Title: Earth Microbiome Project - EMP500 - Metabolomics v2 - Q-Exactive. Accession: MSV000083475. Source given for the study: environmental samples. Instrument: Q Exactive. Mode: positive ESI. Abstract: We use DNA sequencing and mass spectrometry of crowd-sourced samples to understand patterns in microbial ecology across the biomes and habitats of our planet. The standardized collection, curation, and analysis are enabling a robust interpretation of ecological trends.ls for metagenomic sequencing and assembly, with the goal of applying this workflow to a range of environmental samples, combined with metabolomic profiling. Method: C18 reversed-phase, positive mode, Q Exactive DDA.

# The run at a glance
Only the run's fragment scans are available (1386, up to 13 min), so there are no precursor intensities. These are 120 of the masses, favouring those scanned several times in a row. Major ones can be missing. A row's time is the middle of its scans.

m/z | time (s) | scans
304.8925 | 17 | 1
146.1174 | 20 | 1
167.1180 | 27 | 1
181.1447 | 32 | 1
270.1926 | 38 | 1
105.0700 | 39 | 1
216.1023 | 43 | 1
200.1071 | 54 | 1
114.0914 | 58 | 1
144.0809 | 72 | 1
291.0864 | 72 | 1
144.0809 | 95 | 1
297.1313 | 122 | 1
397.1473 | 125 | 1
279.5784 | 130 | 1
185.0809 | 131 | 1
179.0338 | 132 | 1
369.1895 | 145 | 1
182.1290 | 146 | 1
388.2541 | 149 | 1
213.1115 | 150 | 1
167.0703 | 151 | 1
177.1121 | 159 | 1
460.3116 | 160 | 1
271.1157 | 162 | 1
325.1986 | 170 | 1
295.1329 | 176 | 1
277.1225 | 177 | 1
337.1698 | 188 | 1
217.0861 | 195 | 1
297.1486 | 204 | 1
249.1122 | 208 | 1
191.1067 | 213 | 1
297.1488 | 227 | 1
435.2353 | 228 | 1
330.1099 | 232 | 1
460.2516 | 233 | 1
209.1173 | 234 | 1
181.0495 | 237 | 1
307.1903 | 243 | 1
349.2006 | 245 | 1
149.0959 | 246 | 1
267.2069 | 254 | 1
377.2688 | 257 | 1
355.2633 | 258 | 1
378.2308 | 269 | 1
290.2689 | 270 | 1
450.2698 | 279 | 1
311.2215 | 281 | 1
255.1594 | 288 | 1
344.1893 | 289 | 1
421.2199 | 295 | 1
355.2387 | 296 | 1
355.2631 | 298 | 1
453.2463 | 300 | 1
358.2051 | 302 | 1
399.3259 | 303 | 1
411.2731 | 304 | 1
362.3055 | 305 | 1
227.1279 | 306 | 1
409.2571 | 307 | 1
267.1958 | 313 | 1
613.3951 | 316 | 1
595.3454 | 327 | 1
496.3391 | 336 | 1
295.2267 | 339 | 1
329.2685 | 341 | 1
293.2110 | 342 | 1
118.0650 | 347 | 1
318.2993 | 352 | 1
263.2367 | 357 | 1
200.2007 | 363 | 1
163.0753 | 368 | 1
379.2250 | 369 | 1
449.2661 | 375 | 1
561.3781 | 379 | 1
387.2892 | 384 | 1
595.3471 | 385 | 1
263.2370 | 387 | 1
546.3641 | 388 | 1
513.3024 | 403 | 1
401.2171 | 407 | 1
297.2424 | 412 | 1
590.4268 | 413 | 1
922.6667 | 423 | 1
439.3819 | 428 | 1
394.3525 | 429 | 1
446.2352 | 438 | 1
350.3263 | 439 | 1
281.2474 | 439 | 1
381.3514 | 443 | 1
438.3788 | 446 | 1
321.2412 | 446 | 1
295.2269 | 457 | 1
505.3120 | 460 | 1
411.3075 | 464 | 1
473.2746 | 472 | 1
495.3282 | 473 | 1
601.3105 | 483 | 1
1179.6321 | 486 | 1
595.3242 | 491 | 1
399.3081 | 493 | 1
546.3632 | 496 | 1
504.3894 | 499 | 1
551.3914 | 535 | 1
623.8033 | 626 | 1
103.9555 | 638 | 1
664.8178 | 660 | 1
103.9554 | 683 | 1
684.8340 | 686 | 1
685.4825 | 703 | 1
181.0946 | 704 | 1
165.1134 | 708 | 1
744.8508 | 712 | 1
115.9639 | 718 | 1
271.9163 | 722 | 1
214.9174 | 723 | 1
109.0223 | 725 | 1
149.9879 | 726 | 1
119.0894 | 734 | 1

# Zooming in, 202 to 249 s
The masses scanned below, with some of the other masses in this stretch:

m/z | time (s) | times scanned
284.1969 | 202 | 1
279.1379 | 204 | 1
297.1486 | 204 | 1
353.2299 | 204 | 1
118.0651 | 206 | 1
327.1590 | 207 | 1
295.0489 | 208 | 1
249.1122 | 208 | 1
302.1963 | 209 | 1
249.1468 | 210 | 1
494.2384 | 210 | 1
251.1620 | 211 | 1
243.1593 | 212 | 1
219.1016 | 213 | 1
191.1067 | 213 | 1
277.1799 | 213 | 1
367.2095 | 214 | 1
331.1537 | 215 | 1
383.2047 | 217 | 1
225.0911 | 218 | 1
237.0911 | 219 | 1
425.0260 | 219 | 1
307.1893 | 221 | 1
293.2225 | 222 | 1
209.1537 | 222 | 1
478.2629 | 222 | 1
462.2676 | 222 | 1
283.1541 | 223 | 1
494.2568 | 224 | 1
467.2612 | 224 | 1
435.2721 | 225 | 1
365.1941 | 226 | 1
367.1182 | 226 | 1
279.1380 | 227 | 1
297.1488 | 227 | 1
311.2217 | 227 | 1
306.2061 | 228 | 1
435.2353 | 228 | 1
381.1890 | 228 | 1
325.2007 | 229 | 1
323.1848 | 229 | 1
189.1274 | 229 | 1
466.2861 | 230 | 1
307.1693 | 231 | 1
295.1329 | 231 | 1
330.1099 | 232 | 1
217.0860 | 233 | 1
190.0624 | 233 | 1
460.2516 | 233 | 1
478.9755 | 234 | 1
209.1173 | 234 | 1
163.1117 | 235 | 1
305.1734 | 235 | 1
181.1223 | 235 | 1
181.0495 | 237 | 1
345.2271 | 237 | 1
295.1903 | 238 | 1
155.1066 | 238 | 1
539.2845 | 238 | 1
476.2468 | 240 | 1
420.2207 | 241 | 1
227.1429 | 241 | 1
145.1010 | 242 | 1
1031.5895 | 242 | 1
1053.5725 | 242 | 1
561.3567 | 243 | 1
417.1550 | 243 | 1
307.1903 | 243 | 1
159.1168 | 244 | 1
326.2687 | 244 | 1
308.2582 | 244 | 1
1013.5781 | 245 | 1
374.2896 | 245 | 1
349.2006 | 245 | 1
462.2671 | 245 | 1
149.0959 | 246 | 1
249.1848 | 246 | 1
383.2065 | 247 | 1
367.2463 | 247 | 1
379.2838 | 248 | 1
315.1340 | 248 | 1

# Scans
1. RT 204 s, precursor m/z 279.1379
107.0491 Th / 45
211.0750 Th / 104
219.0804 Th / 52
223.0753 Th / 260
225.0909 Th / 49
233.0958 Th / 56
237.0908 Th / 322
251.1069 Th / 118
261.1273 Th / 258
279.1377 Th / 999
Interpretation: Composition C19H19O2+; not identified further. (p = 1.00).
Peak assignments: m/z 279.1377 precursor | m/z 261.1273 C19H17O+ (loss of H2O) | m/z 251.1069 C17H15O2+ (loss of C2H4) | m/z 237.0908 C16H13O2+ (loss of C3H6) | m/z 233.0958 C17H13O+ (loss of C2H6O) | m/z 225.0909 C15H13O2+ (loss of C4H6) | m/z 223.0753 C15H11O2+ (loss of C4H8) | m/z 219.0804 C16H11O+ (loss of C3H8O) | m/z 211.0750 C14H11O2+ (loss of C5H8) | m/z 107.0491 C7H7O+

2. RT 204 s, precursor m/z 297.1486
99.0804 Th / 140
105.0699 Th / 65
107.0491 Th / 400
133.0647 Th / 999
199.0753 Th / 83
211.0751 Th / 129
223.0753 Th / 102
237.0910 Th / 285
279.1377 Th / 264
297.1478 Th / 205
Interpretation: Composition C19H21O3+; not identified further. (p = 1.00).
Peak assignments: m/z 297.1478 precursor | m/z 279.1377 C19H19O2+ (loss of H2O) | m/z 237.0910 C16H13O2+ (loss of C3H8O) | m/z 223.0753 C15H11O2+ (loss of C4H10O) | m/z 211.0751 C14H11O2+ (loss of C5H10O) | m/z 199.0753 C13H11O2+ (loss of C6H10O) | m/z 133.0647 C9H9O+ | m/z 107.0491 C7H7O+ | m/z 105.0699 C8H9+ | m/z 99.0804 C6H11O+

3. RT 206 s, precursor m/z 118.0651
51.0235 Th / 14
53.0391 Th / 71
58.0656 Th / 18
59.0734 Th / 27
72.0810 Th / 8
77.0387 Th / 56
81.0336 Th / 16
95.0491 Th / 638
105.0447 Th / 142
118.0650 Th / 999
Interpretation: Best ion formula, uncertain: C8H8N+.

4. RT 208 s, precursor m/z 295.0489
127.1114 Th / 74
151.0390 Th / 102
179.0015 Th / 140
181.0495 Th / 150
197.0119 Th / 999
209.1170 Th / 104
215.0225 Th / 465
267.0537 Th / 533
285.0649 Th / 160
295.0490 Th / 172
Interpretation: Neutral losses: CO to 267.0537. By mass alone: 127.1114 C8H15O+.

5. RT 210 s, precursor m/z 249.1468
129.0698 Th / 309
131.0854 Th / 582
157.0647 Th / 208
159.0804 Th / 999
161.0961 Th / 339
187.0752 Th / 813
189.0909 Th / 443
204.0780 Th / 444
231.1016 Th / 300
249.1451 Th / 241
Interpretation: By mass alone: 131.0854 C10H11+, 129.0698 C10H9+.

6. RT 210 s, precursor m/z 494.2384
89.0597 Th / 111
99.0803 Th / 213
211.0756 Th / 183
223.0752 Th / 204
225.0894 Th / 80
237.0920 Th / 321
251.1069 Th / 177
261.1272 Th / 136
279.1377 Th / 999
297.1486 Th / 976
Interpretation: Composition C25H36NO9+; not identified further. (p = 1.00).
Peak assignments: m/z 297.1486 C19H21O3+ | m/z 261.1272 C19H17O+ | m/z 251.1069 C17H15O2+ | m/z 223.0752 C15H11O2+ | m/z 211.0756 C14H11O2+ | m/z 99.0803 C6H11O+ | m/z 89.0597 C4H9O2+

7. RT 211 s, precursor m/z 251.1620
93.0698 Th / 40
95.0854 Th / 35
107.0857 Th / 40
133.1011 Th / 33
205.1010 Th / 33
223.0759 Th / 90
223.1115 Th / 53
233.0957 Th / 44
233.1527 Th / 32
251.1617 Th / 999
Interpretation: By mass alone: 95.0854 C7H11+.

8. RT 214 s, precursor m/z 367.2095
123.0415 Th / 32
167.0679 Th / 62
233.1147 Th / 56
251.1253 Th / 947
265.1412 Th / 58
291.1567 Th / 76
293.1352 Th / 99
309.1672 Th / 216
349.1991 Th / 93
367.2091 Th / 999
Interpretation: Likely formula C18H32O6 ([M+Na]+, ion C18H32NaO6+). (p = 0.88).
Peak assignments: m/z 367.2091 precursor | m/z 349.1991 C18H30NaO5+ (loss of H2O) | m/z 309.1672 C15H26NaO5+ (loss of C3H6O) | m/z 293.1352 C14H22NaO5+ (loss of C4H10O) | m/z 291.1567 C15H24NaO4+ (loss of C3H8O2) | m/z 265.1412 C13H22NaO4+ | m/z 251.1253 C12H20NaO4+ | m/z 233.1147 C12H18NaO3+ | m/z 167.0679 C7H12NaO3+

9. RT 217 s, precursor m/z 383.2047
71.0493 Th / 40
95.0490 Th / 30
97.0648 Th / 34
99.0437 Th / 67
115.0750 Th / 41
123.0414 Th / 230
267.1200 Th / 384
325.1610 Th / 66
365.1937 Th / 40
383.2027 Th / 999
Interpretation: Best ion formula, uncertain: C18H32NaO7+. A better scan would help confirm this. (p = 0.79).
Peak assignments: m/z 383.2027 precursor | m/z 365.1937 C18H30NaO6+ (loss of H2O) | m/z 267.1200 C12H20NaO5+ | m/z 123.0414 C5H8NaO2+ | m/z 115.0750 C6H11O2+ | m/z 99.0437 C5H7O2+ | m/z 97.0648 C6H9O+ | m/z 95.0490 C6H7O+ | m/z 71.0493 C4H7O+

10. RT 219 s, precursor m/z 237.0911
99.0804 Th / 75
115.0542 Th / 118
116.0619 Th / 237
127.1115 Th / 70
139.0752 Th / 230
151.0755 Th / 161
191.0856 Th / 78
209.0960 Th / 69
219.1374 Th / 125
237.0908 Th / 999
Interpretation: Best ion formula, uncertain: C16H13O2+.

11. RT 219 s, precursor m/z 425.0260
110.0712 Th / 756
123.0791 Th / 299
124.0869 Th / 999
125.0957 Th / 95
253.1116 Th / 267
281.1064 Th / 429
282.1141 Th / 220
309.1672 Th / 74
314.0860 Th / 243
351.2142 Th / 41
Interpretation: By mass alone: 125.0957 C8H13O+, 124.0869 C6H10N3+, 110.0712 C5H8N3+.

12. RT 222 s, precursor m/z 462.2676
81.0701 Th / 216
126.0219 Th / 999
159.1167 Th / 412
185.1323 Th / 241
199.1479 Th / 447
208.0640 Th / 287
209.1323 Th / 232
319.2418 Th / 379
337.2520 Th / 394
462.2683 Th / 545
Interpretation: Best ion formula, uncertain: C26H40NO4S+. (p = 0.64).
Peak assignments: m/z 462.2683 precursor | m/z 337.2520 C24H33O+ | m/z 319.2418 C24H31+ | m/z 209.1323 C16H17+ | m/z 208.0640 C7H14NO4S+ | m/z 199.1479 C15H19+ | m/z 185.1323 C14H17+ | m/z 159.1167 C12H15+ | m/z 126.0219 C2H8NO3S+ | m/z 81.0701 C6H9+

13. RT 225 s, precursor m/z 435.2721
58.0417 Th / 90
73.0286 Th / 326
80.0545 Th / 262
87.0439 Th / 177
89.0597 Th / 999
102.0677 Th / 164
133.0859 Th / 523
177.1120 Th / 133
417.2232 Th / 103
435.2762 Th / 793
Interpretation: By mass alone: 133.0859 C6H13O3+, 89.0597 C4H9O2+, 87.0439 C4H7O2+, 73.0286 C3H5O2+.

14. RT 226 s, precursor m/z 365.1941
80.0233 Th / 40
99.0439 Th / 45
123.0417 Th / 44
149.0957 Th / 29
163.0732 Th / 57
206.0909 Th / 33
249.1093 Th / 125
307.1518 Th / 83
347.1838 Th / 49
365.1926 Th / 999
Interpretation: Neutral losses: H2O to 347.1838. By mass alone: 149.0957 C10H13O+, 99.0439 C5H7O2+.

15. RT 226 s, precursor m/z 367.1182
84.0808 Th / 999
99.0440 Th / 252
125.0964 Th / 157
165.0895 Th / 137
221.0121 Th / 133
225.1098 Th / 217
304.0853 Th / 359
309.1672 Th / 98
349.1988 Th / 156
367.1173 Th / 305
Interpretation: By mass alone: 125.0964 C8H13O+, 99.0440 C5H7O2+, 84.0808 C5H10N+.

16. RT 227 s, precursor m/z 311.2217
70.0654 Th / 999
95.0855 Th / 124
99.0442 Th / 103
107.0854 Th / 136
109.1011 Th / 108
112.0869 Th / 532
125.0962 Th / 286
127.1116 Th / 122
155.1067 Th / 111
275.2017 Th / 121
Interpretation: Neutral losses: 2 H2O to 275.2017. By mass alone: 155.1067 C9H15O2+, 127.1116 C8H15O+, 125.0962 C8H13O+, 112.0869 C5H10N3+, 109.1011 C8H13+, 107.0854 C8H11+, 99.0442 C5H7O2+, 95.0855 C7H11+, 70.0654 C4H8N+.

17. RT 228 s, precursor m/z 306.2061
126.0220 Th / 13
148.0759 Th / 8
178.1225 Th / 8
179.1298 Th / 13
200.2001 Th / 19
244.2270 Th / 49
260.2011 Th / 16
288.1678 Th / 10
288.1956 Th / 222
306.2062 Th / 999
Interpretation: Likely formula C18H27NO3 ([M+H]+, ion C18H28NO3+). (p = 0.86).
Peak assignments: m/z 306.2062 precursor | m/z 288.1956 C18H26NO2+ (loss of H2O) | m/z 260.2011 C17H26NO+ (loss of CH2O2)

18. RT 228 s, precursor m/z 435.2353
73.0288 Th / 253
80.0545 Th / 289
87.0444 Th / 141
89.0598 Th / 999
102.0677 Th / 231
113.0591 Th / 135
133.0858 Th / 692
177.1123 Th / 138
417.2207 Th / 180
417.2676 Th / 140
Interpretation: By mass alone: 133.0858 C6H13O3+, 89.0598 C4H9O2+, 87.0444 C4H7O2+, 73.0288 C3H5O2+.

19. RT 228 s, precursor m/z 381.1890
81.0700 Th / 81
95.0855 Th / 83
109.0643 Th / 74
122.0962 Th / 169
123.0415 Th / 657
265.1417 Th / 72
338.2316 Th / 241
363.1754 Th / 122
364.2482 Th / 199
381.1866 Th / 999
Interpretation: By mass alone: 122.0962 C8H12N+, 109.0643 C7H9O+, 95.0855 C7H11+, 81.0700 C6H9+.

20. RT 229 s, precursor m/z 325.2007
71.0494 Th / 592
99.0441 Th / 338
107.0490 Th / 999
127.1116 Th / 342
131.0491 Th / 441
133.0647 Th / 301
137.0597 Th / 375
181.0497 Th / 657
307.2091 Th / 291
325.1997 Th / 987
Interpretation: Composition C18H29O5+; not identified further. A better scan would help confirm this. (p = 0.90).
Peak assignments: m/z 325.1997 precursor | m/z 181.0497 C9H9O4+ | m/z 137.0597 C8H9O2+ | m/z 133.0647 C9H9O+ | m/z 131.0491 C9H7O+ | m/z 127.1116 C8H15O+ | m/z 107.0490 C7H7O+ | m/z 99.0441 C5H7O2+ | m/z 71.0494 C4H7O+

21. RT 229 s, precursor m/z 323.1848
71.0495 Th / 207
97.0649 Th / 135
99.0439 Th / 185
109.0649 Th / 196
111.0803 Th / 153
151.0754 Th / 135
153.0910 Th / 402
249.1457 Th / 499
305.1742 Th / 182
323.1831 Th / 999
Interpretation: Neutral losses: H2O to 305.1742. By mass alone: 153.0910 C9H13O2+, 151.0754 C9H11O2+, 111.0803 C7H11O+, 109.0649 C7H9O+, 99.0439 C5H7O2+, 97.0649 C6H9O+, 71.0495 C4H7O+.

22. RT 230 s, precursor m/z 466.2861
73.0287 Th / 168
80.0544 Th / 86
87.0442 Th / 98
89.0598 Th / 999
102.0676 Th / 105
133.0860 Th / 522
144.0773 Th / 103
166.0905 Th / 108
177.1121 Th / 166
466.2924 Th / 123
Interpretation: By mass alone: 133.0860 C6H13O3+, 89.0598 C4H9O2+, 87.0442 C4H7O2+, 73.0287 C3H5O2+.

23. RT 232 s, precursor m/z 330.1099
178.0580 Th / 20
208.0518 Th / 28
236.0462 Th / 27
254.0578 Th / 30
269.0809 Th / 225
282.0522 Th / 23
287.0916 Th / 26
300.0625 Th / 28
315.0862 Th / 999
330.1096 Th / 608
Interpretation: Reads as metal adduct ion. (p = 0.59)

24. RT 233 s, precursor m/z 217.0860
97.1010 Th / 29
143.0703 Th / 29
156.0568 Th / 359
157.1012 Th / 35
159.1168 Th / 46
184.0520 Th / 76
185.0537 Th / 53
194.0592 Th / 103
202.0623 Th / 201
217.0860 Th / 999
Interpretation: Composition C13H13O3+; not identified further. A better scan would help confirm this. (p = 0.94).
Peak assignments: m/z 217.0860 precursor | m/z 202.0623 C12H10O3+• | m/z 184.0520 C12H8O2+• | m/z 156.0568 C11H8O+•

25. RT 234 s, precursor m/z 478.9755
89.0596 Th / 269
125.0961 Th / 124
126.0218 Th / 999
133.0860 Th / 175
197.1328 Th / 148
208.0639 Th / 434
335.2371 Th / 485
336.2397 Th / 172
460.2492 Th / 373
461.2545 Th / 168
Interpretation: By mass alone: 133.0860 C6H13O3+, 125.0961 C8H13O+, 89.0596 C4H9O2+.

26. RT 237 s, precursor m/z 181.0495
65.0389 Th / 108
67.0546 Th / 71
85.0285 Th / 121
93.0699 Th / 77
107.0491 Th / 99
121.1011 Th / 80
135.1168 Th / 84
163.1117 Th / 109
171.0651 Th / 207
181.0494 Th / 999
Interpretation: Tentatively Syringic acid, COc1cc(C(=O)O)cc(OC)c1O (C9H10O5, [M+H-H2O]+). (p = 0.55).
Peak assignments: m/z 181.0494 precursor | m/z 107.0491 C7H7O+ (loss of C2H2O3) | m/z 93.0699 C7H9+ (loss of C2O4) | m/z 85.0285 C4H5O2+ (loss of C5H4O2) | m/z 67.0546 C5H7+ | m/z 65.0389 C5H5+
Possible structures for C9H10O5 [M+H-H2O]+ (probability): Syringic acid, COc1cc(C(=O)O)cc(OC)c1O: 0.55 | 3-Hydroxy-4,5-dimethoxybenzoic acid, COc1cc(C(=O)O)cc(O)c1OC: 0.05 | other: 0.40

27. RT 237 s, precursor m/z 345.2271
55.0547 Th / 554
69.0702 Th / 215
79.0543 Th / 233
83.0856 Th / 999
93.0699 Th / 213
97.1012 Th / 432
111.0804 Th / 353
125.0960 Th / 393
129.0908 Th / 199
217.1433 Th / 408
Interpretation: Best ion formula, uncertain: C18H33O6+.
Peak assignments: m/z 217.1433 C11H21O4+ | m/z 129.0908 C7H13O2+ | m/z 125.0960 C8H13O+ | m/z 111.0804 C7H11O+ | m/z 97.1012 C7H13+ | m/z 93.0699 C7H9+ | m/z 83.0856 C6H11+ | m/z 79.0543 C6H7+ | m/z 69.0702 C5H9+ | m/z 55.0547 C4H7+

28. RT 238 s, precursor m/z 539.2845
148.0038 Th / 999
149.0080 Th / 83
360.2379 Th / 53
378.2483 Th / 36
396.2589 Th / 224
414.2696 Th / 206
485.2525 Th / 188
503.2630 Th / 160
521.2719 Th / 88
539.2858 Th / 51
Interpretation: [M+Na]+ of C26H45NO7S; probably Taurocholic acid, CC(CCC(=O)NCCS(=O)(=O)O)C1CCC2C3C(O)CC4CC(O)CCC4(C)C3CC(O)C12C or a near isomer. (p = 0.75) Class: Steroids and steroid derivatives. What was isolated is the M+1 isotope of that ion.

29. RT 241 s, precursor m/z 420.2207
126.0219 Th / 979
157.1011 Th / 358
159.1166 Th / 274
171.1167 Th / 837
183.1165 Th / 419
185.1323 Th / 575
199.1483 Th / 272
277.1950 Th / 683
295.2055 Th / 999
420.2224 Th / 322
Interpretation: Tentative formulas, best first: C23H34NO4S+, score 0.84. The first would be C23H33NO4S as [M+H]+. Assuming C23H34NO4S+: assigned product ions: 295.2055 C21H27O+, 277.1950 C21H25+, 199.1483 C15H19+, 185.1323 C14H17+, 183.1165 C14H15+, 171.1167 C13H15+, 159.1166 C12H15+, 157.1011 C12H13+, 126.0219 C2H8NO3S+. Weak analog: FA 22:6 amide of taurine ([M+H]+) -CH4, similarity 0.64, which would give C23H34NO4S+.

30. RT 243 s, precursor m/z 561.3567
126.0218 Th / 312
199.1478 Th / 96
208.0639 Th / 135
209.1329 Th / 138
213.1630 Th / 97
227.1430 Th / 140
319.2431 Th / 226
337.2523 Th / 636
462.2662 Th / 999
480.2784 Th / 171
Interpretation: Likely formula C28H49NO7S ([M+NH4]+, ion C28H53N2O7S+). (p = 0.73).
Peak assignments: m/z 480.2784 C26H42NO5S+ | m/z 462.2662 C26H40NO4S+ | m/z 337.2523 C16H37N2O3S+ | m/z 227.1430 C16H19O+ | m/z 213.1630 C16H21+ | m/z 209.1329 C16H17+ | m/z 208.0639 C7H14NO4S+ | m/z 199.1478 C15H19+ | m/z 126.0218 C2H8NO3S+

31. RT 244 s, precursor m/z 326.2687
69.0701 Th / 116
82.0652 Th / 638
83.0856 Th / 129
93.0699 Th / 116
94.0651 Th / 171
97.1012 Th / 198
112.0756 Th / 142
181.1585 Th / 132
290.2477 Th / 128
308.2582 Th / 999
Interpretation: A weak lead: SPB 19:3;O3, C19H35NO3, [M+H]+. (p = 0.75).
Peak assignments: m/z 308.2582 C19H34NO2+ (loss of H2O) | m/z 290.2477 C19H32NO+ (loss of 2 H2O) | m/z 181.1585 C12H21O+ | m/z 112.0756 C6H10NO+ | m/z 97.1012 C7H13+ | m/z 94.0651 C6H8N+ | m/z 93.0699 C7H9+ | m/z 83.0856 C6H11+ | m/z 82.0652 C5H8N+ | m/z 69.0701 C5H9+

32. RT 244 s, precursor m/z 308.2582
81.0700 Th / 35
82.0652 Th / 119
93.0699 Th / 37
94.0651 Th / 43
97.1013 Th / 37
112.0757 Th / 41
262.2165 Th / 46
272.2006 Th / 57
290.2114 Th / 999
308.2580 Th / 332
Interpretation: Best ion formula, uncertain: C19H34NO2+.

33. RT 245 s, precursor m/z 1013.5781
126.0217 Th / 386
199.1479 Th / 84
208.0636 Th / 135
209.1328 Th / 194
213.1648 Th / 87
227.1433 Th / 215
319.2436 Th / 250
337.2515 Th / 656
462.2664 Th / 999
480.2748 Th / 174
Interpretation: Best ion formula, uncertain: C52H89N2O13S2+. Another ion of the same compound would help confirm this. (p = 0.67).
Peak assignments: m/z 462.2664 C26H40NO4S+ | m/z 227.1433 C16H19O+ | m/z 208.0636 C7H14NO4S+ | m/z 199.1479 C15H19+ | m/z 126.0217 C2H8NO3S+

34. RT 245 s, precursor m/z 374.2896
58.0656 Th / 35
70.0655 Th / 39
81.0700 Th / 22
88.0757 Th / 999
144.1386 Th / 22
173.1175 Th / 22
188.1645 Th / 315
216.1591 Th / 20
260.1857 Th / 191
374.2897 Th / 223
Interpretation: Likely formula C20H39NO5 ([M+H]+, ion C20H40NO5+). (p = 0.83).
Peak assignments: m/z 374.2897 precursor | m/z 260.1857 C13H26NO4+ | m/z 188.1645 C10H22NO2+ | m/z 88.0757 C4H10NO+

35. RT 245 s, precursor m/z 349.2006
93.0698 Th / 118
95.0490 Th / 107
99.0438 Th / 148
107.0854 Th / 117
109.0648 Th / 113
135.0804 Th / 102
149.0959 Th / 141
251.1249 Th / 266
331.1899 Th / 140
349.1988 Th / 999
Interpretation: Neutral losses: H2O to 331.1899. By mass alone: 149.0959 C10H13O+, 135.0804 C9H11O+, 109.0648 C7H9O+, 107.0854 C8H11+, 99.0438 C5H7O2+, 95.0490 C6H7O+, 93.0698 C7H9+.

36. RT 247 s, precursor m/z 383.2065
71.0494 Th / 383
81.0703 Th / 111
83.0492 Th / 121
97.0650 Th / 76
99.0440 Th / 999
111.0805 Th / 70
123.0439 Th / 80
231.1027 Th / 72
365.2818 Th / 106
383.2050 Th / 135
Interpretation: Best ion formula, uncertain: C20H31O7+. Another ion of the same compound would help confirm this. (p = 0.72).
Peak assignments: m/z 383.2050 precursor | m/z 123.0439 C7H7O2+ | m/z 111.0805 C7H11O+ | m/z 99.0440 C5H7O2+ | m/z 97.0650 C6H9O+ | m/z 83.0492 C5H7O+ | m/z 81.0703 C6H9+ | m/z 71.0494 C4H7O+

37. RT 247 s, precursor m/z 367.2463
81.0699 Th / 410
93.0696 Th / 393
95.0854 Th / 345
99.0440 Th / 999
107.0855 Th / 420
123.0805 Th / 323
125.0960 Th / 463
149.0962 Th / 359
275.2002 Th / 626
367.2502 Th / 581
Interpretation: Likely formula C21H34O5 ([M+H]+, ion C21H35O5+). (p = 0.74).
Peak assignments: m/z 367.2502 precursor | m/z 275.2002 C18H27O2+ (loss of C3H8O3) | m/z 149.0962 C10H13O+ | m/z 125.0960 C8H13O+ | m/z 123.0805 C8H11O+ | m/z 107.0855 C8H11+ | m/z 99.0440 C5H7O2+ | m/z 95.0854 C7H11+ | m/z 93.0696 C7H9+ | m/z 81.0699 C6H9+

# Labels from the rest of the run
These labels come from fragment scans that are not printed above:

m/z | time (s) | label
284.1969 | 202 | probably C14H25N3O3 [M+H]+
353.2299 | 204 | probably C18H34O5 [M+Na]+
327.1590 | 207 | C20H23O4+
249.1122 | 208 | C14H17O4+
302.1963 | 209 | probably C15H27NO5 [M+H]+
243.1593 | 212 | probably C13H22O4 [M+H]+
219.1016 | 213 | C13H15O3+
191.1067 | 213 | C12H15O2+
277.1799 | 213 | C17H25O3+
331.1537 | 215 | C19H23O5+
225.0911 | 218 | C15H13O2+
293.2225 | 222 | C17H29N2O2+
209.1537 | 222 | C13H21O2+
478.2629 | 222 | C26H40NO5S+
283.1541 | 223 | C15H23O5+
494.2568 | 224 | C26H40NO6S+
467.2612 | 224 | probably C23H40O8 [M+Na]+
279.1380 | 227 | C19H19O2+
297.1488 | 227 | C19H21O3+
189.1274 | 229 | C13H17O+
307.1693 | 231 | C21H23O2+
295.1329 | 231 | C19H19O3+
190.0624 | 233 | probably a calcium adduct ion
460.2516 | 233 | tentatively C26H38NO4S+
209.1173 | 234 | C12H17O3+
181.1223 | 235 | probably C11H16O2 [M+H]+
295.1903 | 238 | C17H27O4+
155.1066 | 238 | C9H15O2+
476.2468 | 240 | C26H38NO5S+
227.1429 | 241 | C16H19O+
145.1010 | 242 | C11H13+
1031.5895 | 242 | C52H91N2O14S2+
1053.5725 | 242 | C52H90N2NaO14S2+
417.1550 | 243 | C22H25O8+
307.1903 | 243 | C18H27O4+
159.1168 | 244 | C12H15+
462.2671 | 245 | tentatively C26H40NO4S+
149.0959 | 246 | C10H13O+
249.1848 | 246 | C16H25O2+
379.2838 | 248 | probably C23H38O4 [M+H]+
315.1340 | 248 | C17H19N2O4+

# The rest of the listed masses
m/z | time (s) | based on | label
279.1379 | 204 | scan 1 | C19H19O2+
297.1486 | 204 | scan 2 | C19H21O3+
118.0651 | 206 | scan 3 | tentatively C8H8N+
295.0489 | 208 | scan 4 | unknown
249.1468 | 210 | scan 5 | unknown
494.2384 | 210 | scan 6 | C25H36NO9+
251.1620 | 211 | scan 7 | unknown
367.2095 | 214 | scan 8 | probably C18H32O6 [M+Na]+
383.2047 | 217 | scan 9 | tentatively C18H32NaO7+
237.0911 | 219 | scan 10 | tentatively C16H13O2+
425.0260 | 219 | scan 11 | unknown
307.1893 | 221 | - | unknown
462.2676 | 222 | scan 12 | tentatively C26H40NO4S+
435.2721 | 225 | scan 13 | unknown
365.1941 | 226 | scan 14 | unknown
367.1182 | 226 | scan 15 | unknown
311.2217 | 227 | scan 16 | unknown
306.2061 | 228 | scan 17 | probably C18H27NO3 [M+H]+
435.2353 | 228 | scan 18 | unknown
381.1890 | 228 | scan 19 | unknown
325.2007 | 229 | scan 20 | probably C18H29O5+
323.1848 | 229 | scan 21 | unknown
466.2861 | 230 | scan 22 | unknown
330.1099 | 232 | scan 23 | probably a metal adduct ion
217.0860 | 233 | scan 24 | probably C13H13O3+
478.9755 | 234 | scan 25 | unknown
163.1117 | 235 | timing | probably [M+H-H2O]+ of the molecule that gives 181.1223 (C11H16O2)
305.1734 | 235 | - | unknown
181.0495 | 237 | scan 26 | tentatively Syringic acid, C9H10O5 [M+H-H2O]+
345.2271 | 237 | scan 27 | tentatively C18H33O6+
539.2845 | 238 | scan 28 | perhaps an isotope peak of C26H45NNaO7S+
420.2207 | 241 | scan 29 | unknown
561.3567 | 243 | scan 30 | probably C28H49NO7S [M+NH4]+
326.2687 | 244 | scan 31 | tentatively SPB 19:3;O3, C19H35NO3 [M+H]+
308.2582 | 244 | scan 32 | tentatively C19H34NO2+
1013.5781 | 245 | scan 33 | tentatively C52H89N2O13S2+
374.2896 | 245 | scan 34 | probably C20H39NO5 [M+H]+
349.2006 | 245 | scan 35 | unknown
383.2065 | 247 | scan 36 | tentatively C20H31O7+
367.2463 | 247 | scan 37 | probably C21H34O5 [M+H]+

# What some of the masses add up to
- At 235 s, 2 masses probably come from one molecule, C11H16O2: 181.1223 [M+H]+ and 163.1117 [M+H-H2O]+.